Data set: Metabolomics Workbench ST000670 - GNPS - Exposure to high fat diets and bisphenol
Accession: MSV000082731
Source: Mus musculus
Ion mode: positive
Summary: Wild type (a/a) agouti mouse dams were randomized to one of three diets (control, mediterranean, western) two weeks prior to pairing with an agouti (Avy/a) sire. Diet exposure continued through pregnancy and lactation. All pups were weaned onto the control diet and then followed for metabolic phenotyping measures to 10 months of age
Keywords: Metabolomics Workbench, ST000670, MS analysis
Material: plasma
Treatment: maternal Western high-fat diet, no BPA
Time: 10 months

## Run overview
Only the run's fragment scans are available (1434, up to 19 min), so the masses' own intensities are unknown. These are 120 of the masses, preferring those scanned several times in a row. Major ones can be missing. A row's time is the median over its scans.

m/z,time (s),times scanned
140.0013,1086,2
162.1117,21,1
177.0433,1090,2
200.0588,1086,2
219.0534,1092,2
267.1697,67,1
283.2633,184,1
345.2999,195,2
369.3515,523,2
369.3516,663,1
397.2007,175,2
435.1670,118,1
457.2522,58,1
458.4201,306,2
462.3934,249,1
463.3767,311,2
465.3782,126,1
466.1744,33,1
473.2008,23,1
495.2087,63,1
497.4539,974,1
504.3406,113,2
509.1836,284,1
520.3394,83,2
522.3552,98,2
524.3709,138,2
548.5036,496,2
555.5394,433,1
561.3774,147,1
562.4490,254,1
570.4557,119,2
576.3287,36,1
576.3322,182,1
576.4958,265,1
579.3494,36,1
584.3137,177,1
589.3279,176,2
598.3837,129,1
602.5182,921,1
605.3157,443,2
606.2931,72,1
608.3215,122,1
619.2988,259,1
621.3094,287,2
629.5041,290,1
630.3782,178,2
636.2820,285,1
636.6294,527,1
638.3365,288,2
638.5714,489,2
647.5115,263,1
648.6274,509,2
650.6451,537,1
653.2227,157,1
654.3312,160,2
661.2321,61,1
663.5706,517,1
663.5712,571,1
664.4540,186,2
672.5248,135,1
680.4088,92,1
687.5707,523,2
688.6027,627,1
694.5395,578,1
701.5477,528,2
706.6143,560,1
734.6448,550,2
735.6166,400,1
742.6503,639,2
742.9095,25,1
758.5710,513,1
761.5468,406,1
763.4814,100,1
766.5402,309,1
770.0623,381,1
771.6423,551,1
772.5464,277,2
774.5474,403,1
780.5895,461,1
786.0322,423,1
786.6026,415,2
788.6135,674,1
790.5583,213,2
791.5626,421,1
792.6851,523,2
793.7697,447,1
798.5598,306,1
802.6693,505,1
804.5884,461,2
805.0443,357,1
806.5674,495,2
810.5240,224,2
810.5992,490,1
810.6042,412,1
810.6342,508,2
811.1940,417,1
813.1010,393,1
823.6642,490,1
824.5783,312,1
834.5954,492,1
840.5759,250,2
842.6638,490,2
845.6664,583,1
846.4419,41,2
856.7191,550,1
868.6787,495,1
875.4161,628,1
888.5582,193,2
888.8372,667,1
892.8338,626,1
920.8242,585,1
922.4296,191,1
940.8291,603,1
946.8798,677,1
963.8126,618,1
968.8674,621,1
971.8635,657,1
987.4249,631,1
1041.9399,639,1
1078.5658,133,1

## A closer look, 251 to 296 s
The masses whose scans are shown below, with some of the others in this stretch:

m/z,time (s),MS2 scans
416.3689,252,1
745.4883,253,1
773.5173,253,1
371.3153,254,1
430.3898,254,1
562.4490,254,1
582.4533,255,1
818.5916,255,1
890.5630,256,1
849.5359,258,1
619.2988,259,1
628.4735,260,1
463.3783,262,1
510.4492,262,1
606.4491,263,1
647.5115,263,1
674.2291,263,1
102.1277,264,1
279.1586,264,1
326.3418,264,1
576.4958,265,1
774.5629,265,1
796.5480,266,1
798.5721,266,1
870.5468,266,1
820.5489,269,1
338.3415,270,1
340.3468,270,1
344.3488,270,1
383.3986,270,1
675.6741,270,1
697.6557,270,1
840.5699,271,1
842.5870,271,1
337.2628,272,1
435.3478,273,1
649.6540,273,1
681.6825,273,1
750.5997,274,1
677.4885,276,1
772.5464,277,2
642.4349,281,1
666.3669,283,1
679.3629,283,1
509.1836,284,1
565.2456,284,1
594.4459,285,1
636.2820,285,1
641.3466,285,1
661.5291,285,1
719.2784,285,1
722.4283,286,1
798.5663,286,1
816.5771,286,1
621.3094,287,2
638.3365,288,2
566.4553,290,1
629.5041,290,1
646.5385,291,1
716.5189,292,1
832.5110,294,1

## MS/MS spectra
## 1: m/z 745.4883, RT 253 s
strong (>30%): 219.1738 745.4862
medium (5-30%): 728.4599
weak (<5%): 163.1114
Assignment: [M+NH4]+ of C44H61N3O6; best candidate, uncertain: CC(C)(C)c1cc(Cn2c(=O)n(Cc3cc(C(C)(C)C)c(O)c(C(C)(C)C)c3)c(=O)n(Cc3cc(C(C)(C)C)c(O)c(C(C)(C)C)c3)c2=O)ccc1O. Estimated probability 0.67. Class: Benzene and substituted derivatives.
Structure candidates for C44H61N3O6 [M+NH4]+, most likely first:
0.67 CC(C)(C)c1cc(Cn2c(=O)n(Cc3cc(C(C)(C)C)c(O)c(C(C)(C)C)c3)c(=O)n(Cc3cc(C(C)(C)C)c(O)c(C(C)(C)C)c3)c2=O)ccc1O
0.33 something else
Peak formulas, by exact mass:
163.1114 C11H15O+
745.4862 C44H65N4O6+ (precursor)

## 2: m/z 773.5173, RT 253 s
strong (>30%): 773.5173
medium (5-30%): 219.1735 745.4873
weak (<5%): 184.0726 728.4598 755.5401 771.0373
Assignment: Mass differences fit C2H4 to 745.4873, C2H7N to 728.4598.

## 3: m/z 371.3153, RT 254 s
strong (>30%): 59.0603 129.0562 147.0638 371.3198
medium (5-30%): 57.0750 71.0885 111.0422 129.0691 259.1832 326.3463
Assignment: Ion formula C22H43O4+; adduct and structure open. A better scan would help confirm this.

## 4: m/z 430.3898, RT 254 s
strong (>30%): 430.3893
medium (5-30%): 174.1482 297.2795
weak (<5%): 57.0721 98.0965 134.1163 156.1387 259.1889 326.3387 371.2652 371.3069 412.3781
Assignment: Ion formula C25H52NO4+; adduct and structure open. Estimated probability 1.00.
Peak formulas, by exact mass:
98.0965 C6H12N+
156.1387 C9H18NO+
174.1482 C9H20NO2+
297.2795 C19H37O2+
412.3781 C25H50NO3+ loss of H2O
430.3893 C25H52NO4+ (precursor)

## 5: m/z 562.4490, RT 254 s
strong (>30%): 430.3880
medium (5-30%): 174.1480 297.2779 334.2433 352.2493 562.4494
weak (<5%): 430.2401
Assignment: C31H64NO5S+; most likely C31H63NO5S as [M+H]+. No structure assigned. Estimated probability 0.84. Class: Fatty Acyls. A better scan would help confirm this.
Structure candidates for C31H63NO5S [M+H]+, most likely first:
0.21 3-hydroxy-2-(tetradecanoylamino)heptadecane-1-sulfonic acid, CCCCCCCCCCCCCCC(O)C(CS(=O)(=O)O)NC(=O)CCCCCCCCCCCCC
0.13 3-hydroxy-2-(pentadecanoylamino)hexadecane-1-sulfonic acid, CCCCCCCCCCCCCCC(=O)NC(CS(=O)(=O)O)C(O)CCCCCCCCCCCCC
0.66 something else
Peak formulas, by exact mass:
297.2779 C19H37O2+
334.2433 C17H36NO3S+
430.3880 C25H52NO4+
562.4494 C31H64NO5S+ (precursor)

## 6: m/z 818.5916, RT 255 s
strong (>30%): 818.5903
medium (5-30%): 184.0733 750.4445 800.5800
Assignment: Ion formula probably C44H85NO10P+. Estimated probability 0.53.
Peak formulas, by exact mass:
800.5800 C44H83NO9P+ loss of H2O
818.5903 C44H85NO10P+ (precursor)

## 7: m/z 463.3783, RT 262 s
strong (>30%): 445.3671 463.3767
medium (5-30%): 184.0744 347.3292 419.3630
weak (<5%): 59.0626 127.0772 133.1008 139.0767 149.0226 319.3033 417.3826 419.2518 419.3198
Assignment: Mass differences fit H2O to 445.3671. Low-mass fragments fit 139.0767 C8H11O2+, 133.1008 C10H13+.

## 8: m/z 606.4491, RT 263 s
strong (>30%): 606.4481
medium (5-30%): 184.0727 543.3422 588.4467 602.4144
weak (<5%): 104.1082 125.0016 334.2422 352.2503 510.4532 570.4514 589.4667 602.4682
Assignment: Lipid: LPC 24:1 (C32H64NO7P, [M+H]+).
Peak formulas, by exact mass:
104.1082 C5H14NO+
510.4532 C31H60NO4+ loss of CH5O3P
606.4481 C32H65NO7P+ (precursor)

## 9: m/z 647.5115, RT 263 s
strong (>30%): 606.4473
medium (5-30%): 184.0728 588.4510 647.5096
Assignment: Ion formula C35H72N2O6P+; adduct and structure open. A better scan would help confirm this. Some main peaks are unassigned, so the spectrum may be mixed.

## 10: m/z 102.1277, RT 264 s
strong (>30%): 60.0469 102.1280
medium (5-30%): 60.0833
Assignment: Ion formula probably C6H16N+. Some main peaks are unassigned, so the spectrum may be mixed.

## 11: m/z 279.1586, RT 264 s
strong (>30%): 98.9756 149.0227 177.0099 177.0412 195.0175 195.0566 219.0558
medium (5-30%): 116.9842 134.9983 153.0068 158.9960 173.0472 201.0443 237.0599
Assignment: C16H23O4+; most likely C16H22O4 as [M+H]+. No structure assigned. Some main peaks are unassigned, so the spectrum may be mixed.

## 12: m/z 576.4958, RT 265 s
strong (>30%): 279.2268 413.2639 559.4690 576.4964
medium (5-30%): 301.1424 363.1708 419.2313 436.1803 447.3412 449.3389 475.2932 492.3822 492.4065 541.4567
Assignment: Ion formula probably C36H66NO4+. A better scan would help confirm this.

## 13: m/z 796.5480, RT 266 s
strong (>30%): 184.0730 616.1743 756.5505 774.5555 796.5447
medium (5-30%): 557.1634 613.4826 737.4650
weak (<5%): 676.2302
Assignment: Ion formula probably C42H80NNaO9P+. This ion alone may not settle the call.

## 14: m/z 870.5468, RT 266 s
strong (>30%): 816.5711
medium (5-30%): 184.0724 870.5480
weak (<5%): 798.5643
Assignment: Ion formula probably C46H81NO12P+. Some main peaks are unassigned, so the spectrum may be mixed.

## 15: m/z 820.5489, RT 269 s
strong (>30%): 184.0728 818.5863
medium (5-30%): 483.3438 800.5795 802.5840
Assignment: Ion formula probably C46H79NO9P+.

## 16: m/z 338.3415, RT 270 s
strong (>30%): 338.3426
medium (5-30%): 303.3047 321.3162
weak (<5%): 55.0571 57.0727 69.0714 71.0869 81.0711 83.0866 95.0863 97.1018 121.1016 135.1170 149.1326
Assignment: C22H43NO, seen as [M+H]+: FA 22:1 amide. Belongs to fatty acid amide.
Peak formulas, by exact mass:
81.0711 C6H9+
83.0866 C6H11+
95.0863 C7H11+
97.1018 C7H13+
121.1016 C9H13+
135.1170 C10H15+
149.1326 C11H17+
303.3047 C22H39+ loss of H2O + NH3
321.3162 C22H41O+ loss of NH3
338.3426 C22H44NO+ (precursor)

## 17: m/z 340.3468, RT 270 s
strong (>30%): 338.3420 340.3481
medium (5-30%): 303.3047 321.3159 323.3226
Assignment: Ion formula probably C22H44NO+. What was isolated is the M+2 isotope of that ion. Estimated probability 0.70.

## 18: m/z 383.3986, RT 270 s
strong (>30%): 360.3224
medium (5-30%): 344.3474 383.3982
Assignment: Ion formula probably C24H51N2O+. A better scan would help confirm this. Some main peaks are unassigned, so the spectrum may be mixed.

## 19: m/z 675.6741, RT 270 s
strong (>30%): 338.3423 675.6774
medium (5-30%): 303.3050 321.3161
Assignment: Comes out with scan 16, and together they fit one molecule, C22H43NO, as [M+H]+ there and [2M+H]+ here. The ion is then C44H87N2O2+.
Peak formulas, by exact mass:
303.3050 C22H39+
321.3161 C22H41O+
338.3423 C22H44NO+
675.6774 C44H87N2O2+ (precursor)

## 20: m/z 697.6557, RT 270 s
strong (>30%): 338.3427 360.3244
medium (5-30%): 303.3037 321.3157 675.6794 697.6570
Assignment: Comes out with scan 16, and the two masses fit one molecule, C22H43NO, as [M+H]+ there and [2M+Na]+ here. The ion is then C44H86N2NaO2+.
Peak formulas, by exact mass:
321.3157 C22H41O+
338.3427 C22H44NO+
360.3244 C22H43NNaO+
697.6570 C44H86N2NaO2+ (precursor)

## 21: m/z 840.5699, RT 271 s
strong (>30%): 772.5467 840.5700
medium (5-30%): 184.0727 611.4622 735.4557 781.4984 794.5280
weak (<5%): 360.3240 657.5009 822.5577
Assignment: A weak lead: PC 36:2;O2, C44H84NO10P, [M+Na]+. This ion alone may not settle the call. Estimated probability 0.57.
Peak formulas, by exact mass:
360.3240 C22H43NNaO+
781.4984 C41H75NaO10P+ loss of C3H9N
794.5280 C42H78NNaO9P+ loss of C2H6O
840.5700 C44H84NNaO10P+ (precursor)

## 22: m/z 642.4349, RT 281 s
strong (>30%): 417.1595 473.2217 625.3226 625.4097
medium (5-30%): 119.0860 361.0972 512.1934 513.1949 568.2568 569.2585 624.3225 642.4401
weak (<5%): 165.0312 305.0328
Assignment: Mass differences fit NH3 to 625.4097. Low-mass fragments fit 119.0860 C9H11+.

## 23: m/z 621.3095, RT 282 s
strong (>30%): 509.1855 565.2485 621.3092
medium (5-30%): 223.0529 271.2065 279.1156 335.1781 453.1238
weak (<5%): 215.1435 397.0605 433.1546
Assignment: C33H51O7P2+; most likely C33H50O7P2 as [M+H]+. No structure assigned. Estimated probability 0.95. Class: Benzene and substituted derivatives.
Peak formulas, by exact mass:
215.1435 C15H19O+
223.0529 C11H12O3P+
271.2065 C19H27O+
279.1156 C15H20O3P+
397.0605 C17H19O7P2+
433.1546 C19H31O7P2+
453.1238 C21H27O7P2+
509.1855 C25H35O7P2+
565.2485 C29H43O7P2+ loss of C4H8
621.3092 C33H51O7P2+ (precursor)

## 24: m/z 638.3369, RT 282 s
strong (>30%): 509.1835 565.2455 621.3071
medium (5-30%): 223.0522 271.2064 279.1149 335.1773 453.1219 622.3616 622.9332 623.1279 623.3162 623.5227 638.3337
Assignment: Elutes with scan 23, and the two masses fit one molecule, C33H50O7P2, as [M+H]+ there and [M+NH4]+ here. That would make the ion C33H54NO7P2+.
Structure candidates for C33H50O7P2 [M+NH4]+, most likely first:
0.39 CC(C)(C)c1ccc(OP2OCC3(CO2)COP(=O)(Oc2ccc(C(C)(C)C)cc2C(C)(C)C)OC3)c(C(C)(C)C)c1
0.61 something else
Peak formulas, by exact mass:
223.0522 C11H12O3P+
271.2064 C19H27O+
279.1149 C15H20O3P+
453.1219 C21H27O7P2+
509.1835 C25H35O7P2+
565.2455 C29H43O7P2+ loss of C4H11N
638.3337 C33H54NO7P2+ (precursor)

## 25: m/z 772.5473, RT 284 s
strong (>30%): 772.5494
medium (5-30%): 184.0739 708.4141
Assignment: Ion formula probably C42H79NO9P+.

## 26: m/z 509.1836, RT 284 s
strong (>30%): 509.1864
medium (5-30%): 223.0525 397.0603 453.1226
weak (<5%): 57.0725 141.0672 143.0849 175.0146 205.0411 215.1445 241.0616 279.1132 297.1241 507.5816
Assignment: Reads as metal adduct ion. Estimated probability 0.66.

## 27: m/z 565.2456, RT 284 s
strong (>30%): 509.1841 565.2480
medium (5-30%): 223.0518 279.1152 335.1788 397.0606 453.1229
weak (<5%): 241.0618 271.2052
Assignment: Ion formula probably C29H43O7P2+. Estimated probability 0.58.
Peak formulas, by exact mass:
223.0518 C11H12O3P+
241.0618 C11H14O4P+
271.2052 C19H27O+
279.1152 C15H20O3P+
397.0606 C17H19O7P2+
453.1229 C21H27O7P2+
509.1841 C25H35O7P2+ loss of C4H8
565.2480 C29H43O7P2+ (precursor)

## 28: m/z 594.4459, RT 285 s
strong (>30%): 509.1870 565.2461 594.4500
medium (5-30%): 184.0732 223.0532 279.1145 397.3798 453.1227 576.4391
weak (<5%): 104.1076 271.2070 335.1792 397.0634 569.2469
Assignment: Ion formula probably C31H65NO7P+. Some main peaks are unassigned, so the spectrum may be mixed.

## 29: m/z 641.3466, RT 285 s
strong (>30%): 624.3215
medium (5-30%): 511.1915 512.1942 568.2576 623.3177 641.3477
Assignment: Mass differences fit NH3 to 624.3215.

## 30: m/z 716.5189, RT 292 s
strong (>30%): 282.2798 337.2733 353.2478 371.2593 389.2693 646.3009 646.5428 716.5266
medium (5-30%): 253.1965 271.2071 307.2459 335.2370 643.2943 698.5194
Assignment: Tentative formulas, best first: C39H75NO8P+ 0.16.

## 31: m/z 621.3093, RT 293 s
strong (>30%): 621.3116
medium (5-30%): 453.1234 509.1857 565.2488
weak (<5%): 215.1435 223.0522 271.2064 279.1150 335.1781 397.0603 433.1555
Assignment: C33H51O7P2+; most likely C33H50O7P2 as [M+H]+. No structure assigned. Estimated probability 0.94. Class: Benzene and substituted derivatives.
Peak formulas, by exact mass:
215.1435 C15H19O+
223.0522 C11H12O3P+
271.2064 C19H27O+
279.1150 C15H20O3P+
397.0603 C17H19O7P2+
433.1555 C19H31O7P2+
453.1234 C21H27O7P2+
509.1857 C25H35O7P2+
565.2488 C29H43O7P2+ loss of C4H8
621.3116 C33H51O7P2+ (precursor)

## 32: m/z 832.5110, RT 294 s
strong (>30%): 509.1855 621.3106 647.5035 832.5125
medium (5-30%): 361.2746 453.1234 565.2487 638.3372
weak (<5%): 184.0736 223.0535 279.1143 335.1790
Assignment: PS 40:8, C46H74NO10P, [M+H]+; phosphatidylserine by its class-specific fragments.
Peak formulas, by exact mass:
279.1143 C15H20O3P+
361.2746 C23H37O3+
453.1234 C28H22O4P+
621.3106 C32H48NO9P+•
832.5125 C46H75NO10P+ (precursor)

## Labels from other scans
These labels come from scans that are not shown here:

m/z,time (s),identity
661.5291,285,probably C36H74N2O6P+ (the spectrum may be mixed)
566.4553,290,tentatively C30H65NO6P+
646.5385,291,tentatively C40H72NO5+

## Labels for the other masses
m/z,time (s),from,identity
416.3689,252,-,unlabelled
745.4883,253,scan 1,"tentatively CC(C)(C)c1cc(Cn2c(=O)n(Cc3cc(C(C)(C)C)c(O)c(C(C)(C)C)c3)c(=O)n(Cc3cc(C(C)(C)C)c(O)c(C(C)(C)C)c3)c2=O)ccc1O, C44H61N3O6 [M+NH4]+, usually a lab contaminant"
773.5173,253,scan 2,unlabelled
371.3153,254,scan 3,probably C22H43O4+
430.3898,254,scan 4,C25H52NO4+
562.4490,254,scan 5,probably C31H63NO5S [M+H]+
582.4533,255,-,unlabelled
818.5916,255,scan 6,tentatively C44H85NO10P+
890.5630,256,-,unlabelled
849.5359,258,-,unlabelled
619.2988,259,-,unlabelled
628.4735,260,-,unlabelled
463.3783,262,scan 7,unlabelled
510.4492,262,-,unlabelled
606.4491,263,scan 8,"LPC 24:1, C32H64NO7P [M+H]+"
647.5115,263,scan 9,probably C35H72N2O6P+ (the spectrum may be mixed)
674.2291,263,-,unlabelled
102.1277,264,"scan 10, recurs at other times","tentatively C6H16N+ (the spectrum may be mixed) (perhaps background, or a peak's tail)"
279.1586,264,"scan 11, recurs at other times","probably C16H22O4 [M+H]+ (the spectrum may be mixed) (perhaps background, or a peak's tail)"
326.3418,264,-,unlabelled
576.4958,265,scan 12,tentatively C36H66NO4+
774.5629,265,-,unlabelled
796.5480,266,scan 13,tentatively C42H80NNaO9P+
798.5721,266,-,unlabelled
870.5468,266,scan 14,tentatively C46H81NO12P+ (the spectrum may be mixed)
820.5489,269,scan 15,tentatively C46H79NO9P+
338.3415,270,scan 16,"putatively FA 22:1 amide, C22H43NO [M+H]+, usually a lab contaminant"
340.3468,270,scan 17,perhaps an isotope peak of C22H44NO+
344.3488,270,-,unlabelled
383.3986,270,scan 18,tentatively C24H51N2O+ (the spectrum may be mixed)
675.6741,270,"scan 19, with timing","probably [2M+H]+ of the molecule that gives 338.3415 (putatively FA 22:1 amide), usually a lab contaminant"
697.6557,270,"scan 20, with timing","probably [2M+Na]+ of the molecule that gives 338.3415 (putatively FA 22:1 amide), usually a lab contaminant"
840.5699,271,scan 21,"tentatively PC 36:2;O2, C44H84NO10P [M+Na]+"
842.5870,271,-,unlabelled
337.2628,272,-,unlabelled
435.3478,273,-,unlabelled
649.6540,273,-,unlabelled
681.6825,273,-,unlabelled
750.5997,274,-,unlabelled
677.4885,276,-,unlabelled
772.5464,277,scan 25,tentatively C42H79NO9P+
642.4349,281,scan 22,unlabelled
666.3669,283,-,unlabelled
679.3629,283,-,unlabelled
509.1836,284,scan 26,probably a metal adduct ion
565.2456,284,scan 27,tentatively C29H43O7P2+
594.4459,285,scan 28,tentatively C31H65NO7P+ (the spectrum may be mixed)
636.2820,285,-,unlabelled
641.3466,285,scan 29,unlabelled
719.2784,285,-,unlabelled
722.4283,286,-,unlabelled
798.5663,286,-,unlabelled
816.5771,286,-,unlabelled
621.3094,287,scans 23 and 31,probably C33H50O7P2 [M+H]+
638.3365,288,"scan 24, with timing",probably [M+NH4]+ of the molecule that gives 621.3094 (C33H50O7P2)
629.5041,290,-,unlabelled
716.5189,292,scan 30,unlabelled
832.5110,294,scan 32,"PS 40:8, C46H74NO10P [M+H]+"

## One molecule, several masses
- At 270 s, 3 masses probably come from one molecule, putatively FA 22:1 amide (C22H43NO), usually a lab contaminant: 338.3415 [M+H]+, 675.6741 [2M+H]+ and 697.6557 [2M+Na]+.
- At 287 s, 2 masses probably come from one molecule, C33H50O7P2: 621.3094 [M+H]+ and 638.3365 [M+NH4]+.